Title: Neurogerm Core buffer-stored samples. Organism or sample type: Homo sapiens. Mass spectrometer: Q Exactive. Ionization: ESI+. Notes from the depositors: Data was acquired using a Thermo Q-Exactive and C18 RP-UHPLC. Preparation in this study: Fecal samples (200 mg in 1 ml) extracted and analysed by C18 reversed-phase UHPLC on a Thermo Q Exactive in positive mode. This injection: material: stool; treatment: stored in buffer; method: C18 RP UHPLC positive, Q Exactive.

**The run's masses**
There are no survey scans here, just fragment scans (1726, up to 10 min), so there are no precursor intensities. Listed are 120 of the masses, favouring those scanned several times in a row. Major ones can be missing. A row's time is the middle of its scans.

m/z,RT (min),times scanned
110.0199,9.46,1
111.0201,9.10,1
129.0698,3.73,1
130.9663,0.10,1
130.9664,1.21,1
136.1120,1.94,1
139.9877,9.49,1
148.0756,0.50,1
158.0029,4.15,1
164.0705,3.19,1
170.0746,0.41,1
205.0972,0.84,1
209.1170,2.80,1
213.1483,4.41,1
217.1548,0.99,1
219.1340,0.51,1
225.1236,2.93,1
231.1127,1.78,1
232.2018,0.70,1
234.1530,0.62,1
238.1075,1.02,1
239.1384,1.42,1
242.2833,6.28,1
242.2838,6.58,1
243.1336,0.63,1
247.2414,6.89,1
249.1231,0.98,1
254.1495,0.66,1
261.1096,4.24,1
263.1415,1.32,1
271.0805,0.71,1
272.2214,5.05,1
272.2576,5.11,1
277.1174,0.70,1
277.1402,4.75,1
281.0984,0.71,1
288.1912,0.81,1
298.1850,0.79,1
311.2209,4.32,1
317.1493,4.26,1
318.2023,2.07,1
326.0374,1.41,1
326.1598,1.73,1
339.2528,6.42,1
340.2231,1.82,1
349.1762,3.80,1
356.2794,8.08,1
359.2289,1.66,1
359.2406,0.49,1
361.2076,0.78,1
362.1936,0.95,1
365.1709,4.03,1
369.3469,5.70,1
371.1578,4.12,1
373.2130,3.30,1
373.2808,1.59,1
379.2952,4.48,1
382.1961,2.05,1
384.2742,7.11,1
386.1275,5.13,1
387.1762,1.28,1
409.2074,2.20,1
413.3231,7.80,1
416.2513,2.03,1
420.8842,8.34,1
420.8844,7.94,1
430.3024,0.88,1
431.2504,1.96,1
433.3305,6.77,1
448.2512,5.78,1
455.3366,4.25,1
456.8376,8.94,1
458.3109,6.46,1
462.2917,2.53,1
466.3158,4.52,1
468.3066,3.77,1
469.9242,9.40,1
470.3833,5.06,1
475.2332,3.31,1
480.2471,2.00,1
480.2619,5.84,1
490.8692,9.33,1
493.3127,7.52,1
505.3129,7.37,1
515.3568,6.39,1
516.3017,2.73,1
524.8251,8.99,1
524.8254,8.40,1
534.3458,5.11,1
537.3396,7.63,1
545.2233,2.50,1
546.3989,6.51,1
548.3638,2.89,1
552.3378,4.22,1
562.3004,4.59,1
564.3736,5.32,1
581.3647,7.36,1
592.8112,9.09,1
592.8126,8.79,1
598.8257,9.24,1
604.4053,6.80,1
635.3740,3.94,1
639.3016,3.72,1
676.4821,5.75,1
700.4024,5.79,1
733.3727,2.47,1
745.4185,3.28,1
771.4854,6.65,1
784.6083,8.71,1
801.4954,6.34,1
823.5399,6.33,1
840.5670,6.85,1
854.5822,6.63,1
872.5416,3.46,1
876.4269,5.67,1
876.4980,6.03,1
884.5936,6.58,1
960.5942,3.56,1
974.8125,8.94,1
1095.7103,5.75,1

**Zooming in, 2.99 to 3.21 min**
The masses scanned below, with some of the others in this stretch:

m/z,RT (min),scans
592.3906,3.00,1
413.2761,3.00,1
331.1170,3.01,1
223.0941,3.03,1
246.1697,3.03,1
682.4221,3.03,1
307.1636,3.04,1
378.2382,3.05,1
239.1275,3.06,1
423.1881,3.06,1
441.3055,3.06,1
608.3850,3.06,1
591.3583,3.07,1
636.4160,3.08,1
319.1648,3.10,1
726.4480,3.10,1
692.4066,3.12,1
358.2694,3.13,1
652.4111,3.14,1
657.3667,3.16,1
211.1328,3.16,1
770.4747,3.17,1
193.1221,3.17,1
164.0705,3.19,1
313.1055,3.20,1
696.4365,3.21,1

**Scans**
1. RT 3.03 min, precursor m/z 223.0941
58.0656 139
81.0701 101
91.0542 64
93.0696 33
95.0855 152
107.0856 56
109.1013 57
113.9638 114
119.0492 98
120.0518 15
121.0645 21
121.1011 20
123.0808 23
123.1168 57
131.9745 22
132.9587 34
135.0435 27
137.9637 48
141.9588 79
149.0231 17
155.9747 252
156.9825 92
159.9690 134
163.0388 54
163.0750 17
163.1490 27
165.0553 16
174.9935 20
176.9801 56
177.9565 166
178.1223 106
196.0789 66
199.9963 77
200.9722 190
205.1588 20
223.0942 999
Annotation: The ion is C10H16NaO4+. This ion alone may not settle the call.

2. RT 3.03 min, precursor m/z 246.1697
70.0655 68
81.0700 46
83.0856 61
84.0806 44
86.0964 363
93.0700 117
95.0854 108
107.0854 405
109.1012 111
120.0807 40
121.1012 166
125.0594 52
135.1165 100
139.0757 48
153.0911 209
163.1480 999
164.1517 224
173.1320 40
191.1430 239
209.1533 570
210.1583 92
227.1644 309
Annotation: The ion is C12H24NO4+.

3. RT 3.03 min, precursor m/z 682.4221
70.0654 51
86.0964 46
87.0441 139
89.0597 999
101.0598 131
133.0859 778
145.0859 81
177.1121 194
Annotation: Ion C29H64NO16+, likely [M+NH4]+ of C29H60O16; structure open. Confidence 0.78.
Possible structures for C29H60O16 [M+NH4]+ (probability): OCCOCCOCCOCCOCCOCCOCCOCC(O)COCCOCCOCCOCCOCCOCCO (in silico): 0.09 | COC(O)COCCOCCOCCOCCOCCOCCOCCOCCOCCOCCOCCOCCOCCO: 0.05 | OCCOCCOCCOCCOCCOCCOCC(O)CC(O)COCCOCCOCCOCCOCCOCCO (in silico): 0.03 | other: 0.83
Peak formulas, by exact mass: 177.1121 C8H17O4+ | 145.0859 C7H13O3+ | 133.0859 C6H13O3+ | 101.0598 C5H9O2+ | 89.0597 C4H9O2+ | 87.0441 C4H7O2+

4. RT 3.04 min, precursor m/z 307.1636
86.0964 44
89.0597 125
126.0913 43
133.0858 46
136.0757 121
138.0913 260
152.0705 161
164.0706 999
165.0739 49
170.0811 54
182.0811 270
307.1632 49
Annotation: The ion is C16H23N2O4+. Confidence 0.99.
Peak formulas, by exact mass: 307.1632 precursor | 182.0811 C9H12NO3+ | 170.0811 C8H12NO3+ | 164.0706 C9H10NO2+ | 152.0705 C8H10NO2+ | 138.0913 C8H12NO+ | 136.0757 C8H10NO+ | 126.0913 C7H12NO+ | 86.0964 C5H12N+

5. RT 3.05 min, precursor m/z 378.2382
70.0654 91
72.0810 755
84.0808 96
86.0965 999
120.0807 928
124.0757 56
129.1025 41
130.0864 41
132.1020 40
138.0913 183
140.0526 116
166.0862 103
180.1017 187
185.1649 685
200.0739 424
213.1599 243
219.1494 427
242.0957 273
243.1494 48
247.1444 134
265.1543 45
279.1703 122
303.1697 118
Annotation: Ion C20H32N3O4+, likely [M+H]+ of C20H31N3O4; structure open. Confidence 0.95.
Possible structures for C20H31N3O4 [M+H]+ (probability): Val-Leu-Phe, CC(C)CC(NC(=O)C(N)C(C)C)C(=O)NC(Cc1ccccc1)C(=O)O: 0.19 | Val-Ile-Phe, CCC(C)C(NC(=O)C(N)C(C)C)C(=O)NC(Cc1ccccc1)C(=O)O: 0.08 | other: 0.73
Peak formulas, by exact mass: 303.1697 C17H23N2O3+ | 279.1703 C15H23N2O3+ | 265.1543 C14H21N2O3+ | 247.1444 C14H19N2O2+ | 243.1494 C15H19N2O+ | 219.1494 C13H19N2O+ | 213.1599 C11H21N2O2+ | 185.1649 C10H21N2O+ | 180.1017 C10H14NO2+ | 166.0862 C9H12NO2+ | 138.0913 C8H12NO+ | 132.1020 C6H14NO2+ | 130.0864 C6H12NO2+ | 129.1025 C6H13N2O+ | 124.0757 C7H10NO+ | 120.0807 C8H10N+ | 86.0965 C5H12N+ | 84.0808 C5H10N+ | 72.0810 C4H10N+ | 70.0654 C4H8N+

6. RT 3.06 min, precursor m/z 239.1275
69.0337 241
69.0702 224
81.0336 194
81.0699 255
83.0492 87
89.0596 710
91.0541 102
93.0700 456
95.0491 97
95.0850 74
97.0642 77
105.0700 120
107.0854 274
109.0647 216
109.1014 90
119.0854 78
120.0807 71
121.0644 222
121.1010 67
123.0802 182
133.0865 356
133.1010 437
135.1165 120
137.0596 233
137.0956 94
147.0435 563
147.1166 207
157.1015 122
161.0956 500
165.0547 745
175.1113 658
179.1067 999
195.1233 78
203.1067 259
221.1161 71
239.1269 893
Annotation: Ion C13H19O4+, likely [M+H]+ of C13H18O4; structure open. Confidence 0.74.
Peak formulas, by exact mass: 239.1269 precursor | 203.1067 C13H15O2+ | 179.1067 C11H15O2+ | 175.1113 C12H15O+ | 165.0547 C9H9O3+ | 161.0956 C11H13O+ | 157.1015 C12H13+ | 147.1166 C11H15+ | 137.0956 C9H13O+ | 137.0596 C8H9O2+ | 135.1165 C10H15+ | 133.1010 C10H13+ | 133.0865 C6H13O3+ | 123.0802 C8H11O+ | 121.1010 C9H13+ | 121.0644 C8H9O+ | 119.0854 C9H11+ | 109.1014 C8H13+ | 109.0647 C7H9O+ | 107.0854 C8H11+ | 105.0700 C8H9+ | 97.0642 C6H9O+ | 95.0850 C7H11+ | 95.0491 C6H7O+ | 93.0700 C7H9+ | 91.0541 C7H7+ | 89.0596 C4H9O2+ | 83.0492 C5H7O+ | 81.0699 C6H9+ | 81.0336 C5H5O+ | 69.0702 C5H9+ | 69.0337 C4H5O+

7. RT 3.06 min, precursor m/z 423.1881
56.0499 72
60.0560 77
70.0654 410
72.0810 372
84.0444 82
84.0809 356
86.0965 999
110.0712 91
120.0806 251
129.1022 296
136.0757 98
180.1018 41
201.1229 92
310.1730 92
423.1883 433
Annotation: Tentative composition C22H28N2NaO5+. This ion alone may not settle the call. Confidence 0.66.
Peak formulas, by exact mass: 423.1883 precursor | 201.1229 C9H17N2O3+ | 180.1018 C10H14NO2+ | 136.0757 C8H10NO+ | 129.1022 C6H13N2O+ | 120.0806 C8H10N+ | 86.0965 C5H12N+ | 84.0809 C5H10N+ | 84.0444 C4H6NO+ | 72.0810 C4H10N+ | 70.0654 C4H8N+ | 56.0499 C3H6N+

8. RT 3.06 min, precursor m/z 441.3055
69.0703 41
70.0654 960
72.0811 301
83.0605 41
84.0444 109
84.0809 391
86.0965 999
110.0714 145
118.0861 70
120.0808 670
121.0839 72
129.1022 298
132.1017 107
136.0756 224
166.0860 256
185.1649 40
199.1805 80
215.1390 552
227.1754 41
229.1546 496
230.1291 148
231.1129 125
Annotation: Ion C22H41N4O5+, likely [M+H]+ of C22H40N4O5; structure open. Confidence 0.96.
Peak formulas, by exact mass: 231.1129 C13H15N2O2+ | 230.1291 C13H16N3O+ | 229.1546 C11H21N2O3+ | 227.1754 C12H23N2O2+ | 215.1390 C10H19N2O3+ | 199.1805 C11H23N2O+ | 185.1649 C10H21N2O+ | 166.0860 C9H12NO2+ | 136.0756 C8H10NO+ | 132.1017 C6H14NO2+ | 129.1022 C6H13N2O+ | 120.0808 C8H10N+ | 118.0861 C5H12NO2+ | 110.0714 C5H8N3+ | 86.0965 C5H12N+ | 84.0809 C5H10N+ | 84.0444 C4H6NO+ | 83.0605 C4H7N2+ | 72.0811 C4H10N+ | 70.0654 C4H8N+ | 69.0703 C5H9+

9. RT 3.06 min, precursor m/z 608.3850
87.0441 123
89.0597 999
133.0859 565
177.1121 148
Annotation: C26H54O14, [M+NH4]+: HO-PEG13-OH or an isomer (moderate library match). OCCOCCOCCOCCOCCOCCOCCOCCOCCOCCOCCOCCOCCO.
Peak formulas, by exact mass: 177.1121 C8H17O4+ | 133.0859 C6H13O3+ | 89.0597 C4H9O2+ | 87.0441 C4H7O2+

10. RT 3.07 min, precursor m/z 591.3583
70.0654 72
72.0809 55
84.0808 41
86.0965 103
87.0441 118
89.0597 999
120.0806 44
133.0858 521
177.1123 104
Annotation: Comes out with scan 9, and together they fit one molecule, C26H54O14, as [M+NH4]+ there and [M+H]+ here. Going by this scan only: Fragments with one fitting formula: 133.0858 C6H13O3+, 89.0597 C4H9O2+, 87.0441 C4H7O2+, 86.0965 C5H12N+, 72.0809 C4H10N+, 70.0654 C4H8N+. Possible markers: 133.0858 (polyethylene glycol unit), 89.0597 (polyethylene glycol unit).

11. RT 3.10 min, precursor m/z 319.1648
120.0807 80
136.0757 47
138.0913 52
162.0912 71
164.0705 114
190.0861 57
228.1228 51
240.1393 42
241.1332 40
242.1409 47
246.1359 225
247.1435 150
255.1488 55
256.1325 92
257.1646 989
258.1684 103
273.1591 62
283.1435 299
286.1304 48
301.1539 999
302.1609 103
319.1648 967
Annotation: Ion C17H23N2O4+, likely [M+H]+ of C17H22N2O4; structure open. Confidence 0.89.
Peak formulas, by exact mass: 319.1648 precursor | 301.1539 C17H21N2O3+ | 283.1435 C17H19N2O2+ | 273.1591 C16H21N2O2+ | 257.1646 C16H21N2O+ | 256.1325 C16H18NO2+ | 255.1488 C16H19N2O+ | 247.1435 C14H19N2O2+ | 246.1359 C14H18N2O2+• | 241.1332 C15H17N2O+ | 228.1228 C11H18NO4+ | 190.0861 C11H12NO2+ | 164.0705 C9H10NO2+ | 162.0912 C10H12NO+ | 138.0913 C8H12NO+ | 136.0757 C8H10NO+ | 120.0807 C8H10N+

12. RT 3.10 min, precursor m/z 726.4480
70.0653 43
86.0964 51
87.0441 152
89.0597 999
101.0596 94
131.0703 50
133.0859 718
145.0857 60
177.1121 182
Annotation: Ion C31H68NO17+, likely [M+NH4]+ of C31H64O17; structure open. Confidence 0.81.
Possible structures for C31H64O17 [M+NH4]+ (probability): OCCOCCOCCOCCOCCOCCOCCOCC(O)COCCOCCOCCOCCOCCOCCOCCO (in silico): 0.07 | OCCOCCOCCOCCOCCOCCOCCOCCOCC(O)COCCOCCOCCOCCOCCOCCO (in silico): 0.03 | other: 0.90
Peak formulas, by exact mass: 177.1121 C8H17O4+ | 145.0857 C7H13O3+ | 133.0859 C6H13O3+ | 131.0703 C6H11O3+ | 101.0596 C5H9O2+ | 89.0597 C4H9O2+ | 87.0441 C4H7O2+

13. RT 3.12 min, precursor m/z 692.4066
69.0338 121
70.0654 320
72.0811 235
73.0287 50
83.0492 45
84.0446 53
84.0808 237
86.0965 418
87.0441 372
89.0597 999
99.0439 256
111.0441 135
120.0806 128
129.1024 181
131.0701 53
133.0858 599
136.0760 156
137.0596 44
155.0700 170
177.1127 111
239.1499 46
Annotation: The ion is C30H62NO16+. Confidence 0.95.
Peak formulas, by exact mass: 239.1499 C10H23O6+ | 177.1127 C8H17O4+ | 155.0700 C8H11O3+ | 137.0596 C8H9O2+ | 133.0858 C6H13O3+ | 131.0701 C6H11O3+ | 111.0441 C6H7O2+ | 99.0439 C5H7O2+ | 89.0597 C4H9O2+ | 87.0441 C4H7O2+ | 83.0492 C5H7O+ | 73.0287 C3H5O2+ | 69.0338 C4H5O+

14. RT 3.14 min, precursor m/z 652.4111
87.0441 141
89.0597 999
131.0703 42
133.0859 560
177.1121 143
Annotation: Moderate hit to HO-PEG14-OH, OCCOCCOCCOCCOCCOCCOCCOCCOCCOCCOCCOCCOCCOCCO; C28H58O15 as [M+NH4]+. The formula is firmer than the structure.
Peak formulas, by exact mass: 177.1121 C8H17O4+ | 133.0859 C6H13O3+ | 131.0703 C6H11O3+ | 89.0597 C4H9O2+ | 87.0441 C4H7O2+

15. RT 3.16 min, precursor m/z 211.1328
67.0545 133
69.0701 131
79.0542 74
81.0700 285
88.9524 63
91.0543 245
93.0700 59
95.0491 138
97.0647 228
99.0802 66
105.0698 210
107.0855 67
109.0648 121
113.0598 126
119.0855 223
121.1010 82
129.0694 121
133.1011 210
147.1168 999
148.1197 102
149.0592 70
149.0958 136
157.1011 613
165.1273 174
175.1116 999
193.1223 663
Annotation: The ion is C12H19O3+. Confidence 1.00.
Peak formulas, by exact mass: 193.1223 C12H17O2+ | 175.1116 C12H15O+ | 165.1273 C11H17O+ | 157.1011 C12H13+ | 149.0958 C10H13O+ | 149.0592 C9H9O2+ | 147.1168 C11H15+ | 133.1011 C10H13+ | 129.0694 C10H9+ | 121.1010 C9H13+ | 119.0855 C9H11+ | 113.0598 C6H9O2+ | 109.0648 C7H9O+ | 107.0855 C8H11+ | 105.0698 C8H9+ | 99.0802 C6H11O+ | 97.0647 C6H9O+ | 95.0491 C6H7O+ | 93.0700 C7H9+ | 91.0543 C7H7+ | 81.0700 C6H9+ | 79.0542 C6H7+ | 69.0701 C5H9+ | 67.0545 C5H7+

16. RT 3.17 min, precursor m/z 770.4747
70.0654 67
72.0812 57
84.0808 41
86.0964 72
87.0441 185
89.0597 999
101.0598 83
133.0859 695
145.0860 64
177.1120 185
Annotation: Ion C33H72NO18+, likely [M+NH4]+ of C33H68O18; structure open. Confidence 0.90.
Possible structures for C33H68O18 [M+NH4]+ (probability): OCCOCCOCCOCCOCCOCC(COCCOCCOCCOCCOCCO)OCCOCCOCCOCCOCCO: 0.13 | other: 0.87
Peak formulas, by exact mass: 177.1120 C8H17O4+ | 145.0860 C7H13O3+ | 133.0859 C6H13O3+ | 101.0598 C5H9O2+ | 89.0597 C4H9O2+ | 87.0441 C4H7O2+

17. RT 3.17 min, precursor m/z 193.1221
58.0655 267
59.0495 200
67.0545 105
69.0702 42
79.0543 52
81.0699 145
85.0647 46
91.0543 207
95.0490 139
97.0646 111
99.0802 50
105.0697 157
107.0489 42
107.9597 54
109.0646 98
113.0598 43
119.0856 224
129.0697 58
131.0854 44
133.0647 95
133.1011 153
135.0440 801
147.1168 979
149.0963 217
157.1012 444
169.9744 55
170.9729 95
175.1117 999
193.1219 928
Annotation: The ion is C12H17O2+. Confidence 1.00.
Peak formulas, by exact mass: 193.1219 precursor | 175.1117 C12H15O+ | 157.1012 C12H13+ | 149.0963 C10H13O+ | 147.1168 C11H15+ | 135.0440 C8H7O2+ | 133.1011 C10H13+ | 133.0647 C9H9O+ | 131.0854 C10H11+ | 129.0697 C10H9+ | 119.0856 C9H11+ | 113.0598 C6H9O2+ | 109.0646 C7H9O+ | 107.0489 C7H7O+ | 105.0697 C8H9+ | 99.0802 C6H11O+ | 97.0646 C6H9O+ | 95.0490 C6H7O+ | 91.0543 C7H7+ | 85.0647 C5H9O+ | 81.0699 C6H9+ | 79.0543 C6H7+ | 69.0702 C5H9+ | 67.0545 C5H7+ | 59.0495 C3H7O+

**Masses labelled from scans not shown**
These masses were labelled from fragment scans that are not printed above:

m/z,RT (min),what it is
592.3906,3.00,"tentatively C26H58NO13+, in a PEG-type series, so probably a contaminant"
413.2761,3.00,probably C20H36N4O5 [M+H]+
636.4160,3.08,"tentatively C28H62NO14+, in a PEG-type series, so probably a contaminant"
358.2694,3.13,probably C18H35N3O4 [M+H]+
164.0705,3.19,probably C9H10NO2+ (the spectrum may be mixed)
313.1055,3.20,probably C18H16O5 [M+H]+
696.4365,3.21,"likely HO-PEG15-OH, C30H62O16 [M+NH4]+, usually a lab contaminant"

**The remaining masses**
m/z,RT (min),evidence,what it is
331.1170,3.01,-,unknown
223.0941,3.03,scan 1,probably C10H16NaO4+
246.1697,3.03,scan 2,probably C12H24NO4+
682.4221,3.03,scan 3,"probably C29H60O16 [M+NH4]+, in a PEG-type series, so probably a contaminant"
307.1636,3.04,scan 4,C16H23N2O4+
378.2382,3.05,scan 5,probably C20H31N3O4 [M+H]+
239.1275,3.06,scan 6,probably C13H18O4 [M+H]+
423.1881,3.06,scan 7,tentatively C22H28N2NaO5+
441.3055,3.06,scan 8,probably C22H40N4O5 [M+H]+
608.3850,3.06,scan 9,"tentatively HO-PEG13-OH or an isomer, C26H54O14 [M+NH4]+, usually a lab contaminant"
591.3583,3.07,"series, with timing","probably [M+H]+ of the molecule that gives 608.3850 (tentatively HO-PEG13-OH or an isomer), usually a lab contaminant"
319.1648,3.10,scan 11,probably C17H22N2O4 [M+H]+
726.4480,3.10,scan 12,"probably C31H64O17 [M+NH4]+, in a PEG-type series, so probably a contaminant"
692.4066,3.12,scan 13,C30H62NO16+
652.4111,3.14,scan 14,"tentatively HO-PEG14-OH or an isomer, C28H58O15 [M+NH4]+, usually a lab contaminant"
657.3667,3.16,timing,"probably [M+Na]+ of the molecule that gives 652.4111 (tentatively HO-PEG14-OH or an isomer), usually a lab contaminant"
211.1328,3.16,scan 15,C12H19O3+
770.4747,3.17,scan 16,"probably C33H68O18 [M+NH4]+, in a PEG-type series, so probably a contaminant"
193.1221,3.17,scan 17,C12H17O2+

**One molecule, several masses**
- At 3.06 min, 2 masses probably come from one molecule, tentatively HO-PEG13-OH or an isomer (C26H54O14), usually a lab contaminant: 608.3850 [M+NH4]+ and 591.3583 [M+H]+.
- At 3.14 min, 2 masses probably come from one molecule, tentatively HO-PEG14-OH or an isomer (C28H58O15), usually a lab contaminant: 652.4111 [M+NH4]+ and 657.3667 [M+Na]+.